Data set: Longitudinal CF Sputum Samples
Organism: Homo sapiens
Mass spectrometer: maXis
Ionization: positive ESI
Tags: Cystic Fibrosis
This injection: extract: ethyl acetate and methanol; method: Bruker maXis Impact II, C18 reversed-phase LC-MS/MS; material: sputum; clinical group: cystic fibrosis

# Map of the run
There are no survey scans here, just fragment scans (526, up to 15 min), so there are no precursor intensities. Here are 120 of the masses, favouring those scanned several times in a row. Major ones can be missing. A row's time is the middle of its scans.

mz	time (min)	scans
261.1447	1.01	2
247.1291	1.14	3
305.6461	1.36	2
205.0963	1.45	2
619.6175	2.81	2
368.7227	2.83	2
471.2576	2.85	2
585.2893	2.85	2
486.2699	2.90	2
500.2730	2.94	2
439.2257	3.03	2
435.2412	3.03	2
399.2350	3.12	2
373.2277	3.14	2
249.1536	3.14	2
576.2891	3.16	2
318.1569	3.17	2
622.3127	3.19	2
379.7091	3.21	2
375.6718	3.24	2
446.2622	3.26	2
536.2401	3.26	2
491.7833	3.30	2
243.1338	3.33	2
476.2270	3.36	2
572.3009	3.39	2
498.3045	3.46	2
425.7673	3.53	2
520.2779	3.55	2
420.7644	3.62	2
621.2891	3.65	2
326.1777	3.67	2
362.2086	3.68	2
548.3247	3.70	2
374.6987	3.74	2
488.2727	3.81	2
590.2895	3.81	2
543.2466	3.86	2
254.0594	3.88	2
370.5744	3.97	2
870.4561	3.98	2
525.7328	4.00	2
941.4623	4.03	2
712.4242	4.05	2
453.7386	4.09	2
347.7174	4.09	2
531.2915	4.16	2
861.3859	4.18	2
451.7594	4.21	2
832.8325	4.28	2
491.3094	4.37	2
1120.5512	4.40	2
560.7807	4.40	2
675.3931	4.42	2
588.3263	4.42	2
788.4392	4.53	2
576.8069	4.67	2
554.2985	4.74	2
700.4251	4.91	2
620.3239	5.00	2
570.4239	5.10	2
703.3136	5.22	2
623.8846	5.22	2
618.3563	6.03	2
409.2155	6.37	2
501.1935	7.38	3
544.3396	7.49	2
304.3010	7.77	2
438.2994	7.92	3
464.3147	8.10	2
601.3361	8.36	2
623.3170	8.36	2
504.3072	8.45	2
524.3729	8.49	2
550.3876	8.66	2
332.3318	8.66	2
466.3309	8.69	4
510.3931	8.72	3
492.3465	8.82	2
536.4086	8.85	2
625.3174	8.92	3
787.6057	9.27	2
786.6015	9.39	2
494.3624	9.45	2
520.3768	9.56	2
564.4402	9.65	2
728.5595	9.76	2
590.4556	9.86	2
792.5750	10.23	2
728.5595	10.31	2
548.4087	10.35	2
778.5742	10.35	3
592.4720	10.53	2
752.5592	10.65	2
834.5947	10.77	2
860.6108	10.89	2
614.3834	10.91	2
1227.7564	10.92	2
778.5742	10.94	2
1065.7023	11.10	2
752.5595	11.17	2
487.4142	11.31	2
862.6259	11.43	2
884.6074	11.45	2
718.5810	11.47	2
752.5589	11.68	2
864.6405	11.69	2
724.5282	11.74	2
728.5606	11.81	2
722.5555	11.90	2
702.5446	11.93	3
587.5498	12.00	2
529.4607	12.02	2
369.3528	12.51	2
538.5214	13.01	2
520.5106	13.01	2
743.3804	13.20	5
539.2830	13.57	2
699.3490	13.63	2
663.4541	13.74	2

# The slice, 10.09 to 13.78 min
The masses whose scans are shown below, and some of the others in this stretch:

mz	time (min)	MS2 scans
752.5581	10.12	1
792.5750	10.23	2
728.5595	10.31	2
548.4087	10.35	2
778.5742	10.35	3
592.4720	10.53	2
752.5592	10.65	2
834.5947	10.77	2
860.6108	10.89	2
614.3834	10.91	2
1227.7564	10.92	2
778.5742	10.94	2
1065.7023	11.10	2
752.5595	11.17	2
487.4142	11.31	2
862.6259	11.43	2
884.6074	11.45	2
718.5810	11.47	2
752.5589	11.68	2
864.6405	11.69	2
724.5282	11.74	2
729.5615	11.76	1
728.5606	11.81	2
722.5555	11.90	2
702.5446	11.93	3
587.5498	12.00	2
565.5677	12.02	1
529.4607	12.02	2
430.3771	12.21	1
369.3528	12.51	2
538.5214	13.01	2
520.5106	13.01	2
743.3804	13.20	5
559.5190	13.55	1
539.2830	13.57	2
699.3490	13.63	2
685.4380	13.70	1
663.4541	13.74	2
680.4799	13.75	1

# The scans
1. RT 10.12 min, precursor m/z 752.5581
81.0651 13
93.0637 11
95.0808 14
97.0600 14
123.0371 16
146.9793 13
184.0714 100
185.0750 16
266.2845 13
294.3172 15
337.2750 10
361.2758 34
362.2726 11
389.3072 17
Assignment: Composition C43H79NO7P+; not identified further. This scan alone may not settle the call.

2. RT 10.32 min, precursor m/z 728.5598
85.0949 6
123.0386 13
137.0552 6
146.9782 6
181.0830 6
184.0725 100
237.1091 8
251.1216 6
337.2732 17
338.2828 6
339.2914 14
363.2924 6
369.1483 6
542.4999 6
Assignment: Tentative composition C41H79NO7P+.
Annotated peaks: 184.0725 = C5H15NO4P+; 337.2732 = C21H37O3+; 338.2828 = C17H41NO3P+; 339.2914 = C24H37N+•

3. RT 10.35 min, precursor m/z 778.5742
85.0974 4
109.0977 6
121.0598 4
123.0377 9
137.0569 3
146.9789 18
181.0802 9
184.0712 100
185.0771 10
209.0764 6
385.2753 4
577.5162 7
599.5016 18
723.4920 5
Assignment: Tentative composition C45H81NO7P+. This scan alone may not settle the call.

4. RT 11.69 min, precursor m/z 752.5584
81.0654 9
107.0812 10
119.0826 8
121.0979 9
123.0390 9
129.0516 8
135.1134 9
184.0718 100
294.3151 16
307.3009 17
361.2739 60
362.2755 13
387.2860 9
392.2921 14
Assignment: Composition C43H79NO7P+; not identified further.

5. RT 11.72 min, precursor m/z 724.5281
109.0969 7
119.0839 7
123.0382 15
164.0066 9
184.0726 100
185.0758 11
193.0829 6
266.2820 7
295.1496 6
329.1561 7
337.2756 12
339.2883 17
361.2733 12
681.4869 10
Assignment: Tentative composition C41H75NO7P+. (p = 0.76). Likely class: Glycerophospholipids.
Annotated peaks: 184.0726 = C5H15NO4P+; 295.1496 = C23H19+; 339.2883 = C21H39O3+; 361.2733 = C23H37O3+; 681.4869 = C39H70O7P+ loss of C2H5N

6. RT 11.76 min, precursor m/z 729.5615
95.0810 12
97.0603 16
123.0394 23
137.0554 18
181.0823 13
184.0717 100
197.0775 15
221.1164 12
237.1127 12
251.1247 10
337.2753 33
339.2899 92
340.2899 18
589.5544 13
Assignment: Tentative composition C41H79NO7P+. The selected precursor is its M+1 isotope peak.

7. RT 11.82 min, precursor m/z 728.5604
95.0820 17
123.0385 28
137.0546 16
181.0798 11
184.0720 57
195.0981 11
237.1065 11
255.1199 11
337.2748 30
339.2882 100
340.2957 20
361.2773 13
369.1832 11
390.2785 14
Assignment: Composition C41H79NO7P+; not identified further. This scan alone may not settle the call.

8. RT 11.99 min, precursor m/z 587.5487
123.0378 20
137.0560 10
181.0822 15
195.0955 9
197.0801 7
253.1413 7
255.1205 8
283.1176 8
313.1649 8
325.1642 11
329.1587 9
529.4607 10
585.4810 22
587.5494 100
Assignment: Tentative composition C36H72N2NaO2+. Another ion of the same compound would help confirm this.

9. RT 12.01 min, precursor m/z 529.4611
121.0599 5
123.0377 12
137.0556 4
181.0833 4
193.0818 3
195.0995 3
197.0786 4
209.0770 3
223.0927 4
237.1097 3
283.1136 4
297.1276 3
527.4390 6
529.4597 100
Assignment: Tentative composition C33H62NaO3+. Another ion of the same compound would help confirm this.

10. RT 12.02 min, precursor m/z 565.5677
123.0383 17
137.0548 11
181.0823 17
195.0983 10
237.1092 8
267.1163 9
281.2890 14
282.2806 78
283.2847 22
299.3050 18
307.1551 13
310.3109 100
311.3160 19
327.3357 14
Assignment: Ion C36H73N2O2+, likely [M+H]+ of C36H72N2O2; structure open.

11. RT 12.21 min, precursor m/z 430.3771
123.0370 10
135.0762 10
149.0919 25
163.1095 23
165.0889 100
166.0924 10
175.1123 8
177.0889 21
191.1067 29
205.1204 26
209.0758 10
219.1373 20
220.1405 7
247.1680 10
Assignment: Tentative composition C29H49O2+. The selected precursor is its M+1 isotope peak.

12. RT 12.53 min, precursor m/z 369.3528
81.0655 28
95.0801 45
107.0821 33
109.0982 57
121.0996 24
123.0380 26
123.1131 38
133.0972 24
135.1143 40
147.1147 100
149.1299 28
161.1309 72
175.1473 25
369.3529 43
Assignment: Composition C27H45+; not identified further. Much of the strong signal is not assigned to this ion.

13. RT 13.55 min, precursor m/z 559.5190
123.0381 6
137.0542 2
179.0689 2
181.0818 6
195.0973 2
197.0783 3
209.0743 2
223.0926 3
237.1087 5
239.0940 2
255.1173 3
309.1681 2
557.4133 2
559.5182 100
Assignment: Composition C34H68N2NaO2+; not identified further. Another ion of the same compound would help confirm this.

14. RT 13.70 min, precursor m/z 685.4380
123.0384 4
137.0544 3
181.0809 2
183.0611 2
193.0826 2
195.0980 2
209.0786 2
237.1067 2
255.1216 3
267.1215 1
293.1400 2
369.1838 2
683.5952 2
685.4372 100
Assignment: Composition C42H63NaO4P+; not identified further. Another ion of the same compound would help confirm this.

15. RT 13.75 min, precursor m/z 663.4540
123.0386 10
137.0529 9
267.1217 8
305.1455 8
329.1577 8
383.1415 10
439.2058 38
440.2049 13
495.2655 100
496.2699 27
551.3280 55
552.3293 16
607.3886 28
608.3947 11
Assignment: Tentatively Tris(2,4-di-tert-butylphenyl)phosphate, CC(C)(C)c1ccc(OP(=O)(Oc2ccc(C(C)(C)C)cc2C(C)(C)C)Oc2ccc(C(C)(C)C)cc2C(C)(C)C)c(C(C)(C)C)c1 (C42H63O4P, [M+H]+). (p = 0.50). Likely class: Organic phosphoric acids and derivatives.
Annotated peaks: 383.1415 = C22H24O4P+; 495.2655 = C30H40O4P+ loss of C12H24; 551.3280 = C34H48O4P+ loss of C8H16
Chance of each structure for C42H63O4P [M+H]+: Tris(2,4-di-tert-butylphenyl)phosphate, CC(C)(C)c1ccc(OP(=O)(Oc2ccc(C(C)(C)C)cc2C(C)(C)C)Oc2ccc(C(C)(C)C)cc2C(C)(C)C)c(C(C)(C)C)c1, p=0.50; something else, p=0.50

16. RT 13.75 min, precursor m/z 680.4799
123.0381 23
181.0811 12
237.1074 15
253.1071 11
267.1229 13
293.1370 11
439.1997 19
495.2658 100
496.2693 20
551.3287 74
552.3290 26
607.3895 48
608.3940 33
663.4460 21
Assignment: Elutes with scan 15, and together they fit one molecule, C42H63O4P, as [M+H]+ there and [M+NH4]+ here. Tentatively Tris(2,4-di-tert-butylphenyl)phosphate, CC(C)(C)c1ccc(OP(=O)(Oc2ccc(C(C)(C)C)cc2C(C)(C)C)Oc2ccc(C(C)(C)C)cc2C(C)(C)C)c(C(C)(C)C)c1 (C42H63O4P, [M+NH4]+). (p = 0.69). Likely class: Organic phosphoric acids and derivatives. This scan alone may not settle the call.
Annotated peaks: 495.2658 = C30H40O4P+ loss of C12H27N; 551.3287 = C34H48O4P+ loss of C8H19N; 607.3895 = C38H56O4P+ loss of C4H11N
Chance of each structure for C42H63O4P [M+NH4]+: Tris(2,4-di-tert-butylphenyl)phosphate, CC(C)(C)c1ccc(OP(=O)(Oc2ccc(C(C)(C)C)cc2C(C)(C)C)Oc2ccc(C(C)(C)C)cc2C(C)(C)C)c(C(C)(C)C)c1, p=0.69; something else, p=0.31

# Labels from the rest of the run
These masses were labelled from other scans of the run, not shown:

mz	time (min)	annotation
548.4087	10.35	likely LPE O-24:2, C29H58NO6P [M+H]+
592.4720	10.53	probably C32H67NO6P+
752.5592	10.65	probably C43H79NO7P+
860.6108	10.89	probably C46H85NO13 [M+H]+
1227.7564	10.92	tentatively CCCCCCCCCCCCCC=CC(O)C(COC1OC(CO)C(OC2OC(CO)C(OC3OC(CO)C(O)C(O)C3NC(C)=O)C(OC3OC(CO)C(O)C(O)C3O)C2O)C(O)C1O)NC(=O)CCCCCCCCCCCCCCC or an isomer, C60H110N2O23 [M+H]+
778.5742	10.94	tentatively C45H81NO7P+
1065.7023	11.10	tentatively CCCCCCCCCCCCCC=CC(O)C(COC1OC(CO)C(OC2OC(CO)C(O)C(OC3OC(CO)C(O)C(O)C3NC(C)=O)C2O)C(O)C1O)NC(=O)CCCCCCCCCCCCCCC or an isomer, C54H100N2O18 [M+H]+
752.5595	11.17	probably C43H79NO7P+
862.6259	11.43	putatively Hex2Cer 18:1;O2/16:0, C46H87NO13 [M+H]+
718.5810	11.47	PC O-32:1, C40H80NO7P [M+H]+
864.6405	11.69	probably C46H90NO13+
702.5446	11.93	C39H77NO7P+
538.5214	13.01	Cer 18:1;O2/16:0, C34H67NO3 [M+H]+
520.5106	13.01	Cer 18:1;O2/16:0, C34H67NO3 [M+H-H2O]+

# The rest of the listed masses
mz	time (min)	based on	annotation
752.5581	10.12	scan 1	probably C43H79NO7P+
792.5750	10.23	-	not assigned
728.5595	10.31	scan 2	tentatively C41H79NO7P+
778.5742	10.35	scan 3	tentatively C45H81NO7P+
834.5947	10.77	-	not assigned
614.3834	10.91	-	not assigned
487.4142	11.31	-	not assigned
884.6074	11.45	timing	probably [M+Na]+ of the molecule that gives 862.6259 (putatively Hex2Cer 18:1;O2/16:0)
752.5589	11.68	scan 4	probably C43H79NO7P+
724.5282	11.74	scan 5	tentatively C41H75NO7P+
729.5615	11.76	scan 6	perhaps an isotope peak of C41H79NO7P+
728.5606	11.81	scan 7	probably C41H79NO7P+
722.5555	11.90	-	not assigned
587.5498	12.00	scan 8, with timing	probably [M+Na]+ of the molecule that gives 565.5677 (C36H72N2O2)
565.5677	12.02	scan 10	probably C36H72N2O2 [M+H]+
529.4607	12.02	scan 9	tentatively C33H62NaO3+
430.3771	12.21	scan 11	perhaps an isotope peak of C29H49O2+
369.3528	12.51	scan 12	probably C27H45+ (the spectrum may be mixed)
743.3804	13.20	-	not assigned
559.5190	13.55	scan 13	probably C34H68N2NaO2+
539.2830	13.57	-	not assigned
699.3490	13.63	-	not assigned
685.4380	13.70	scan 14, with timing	probably [M+Na]+ of the molecule that gives 663.4541 (tentatively Tris(2,4-di-tert-butylphenyl)phosphate), usually a lab contaminant
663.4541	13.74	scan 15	tentatively Tris(2,4-di-tert-butylphenyl)phosphate, C42H63O4P [M+H]+, usually a lab contaminant
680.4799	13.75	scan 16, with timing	probably [M+NH4]+ of the molecule that gives 663.4541 (tentatively Tris(2,4-di-tert-butylphenyl)phosphate), usually a lab contaminant

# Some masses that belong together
- At 11.43 min, 2 masses probably come from one molecule, putatively Hex2Cer 18:1;O2/16:0 (C46H87NO13): 862.6259 [M+H]+ and 884.6074 [M+Na]+.
- At 12.02 min, 2 masses probably come from one molecule, C36H72N2O2: 565.5677 [M+H]+ and 587.5498 [M+Na]+.
- At 13.74 min, 3 masses probably come from one molecule, tentatively Tris(2,4-di-tert-butylphenyl)phosphate (C42H63O4P), usually a lab contaminant: 663.4541 [M+H]+, 685.4380 [M+Na]+ and 680.4799 [M+NH4]+.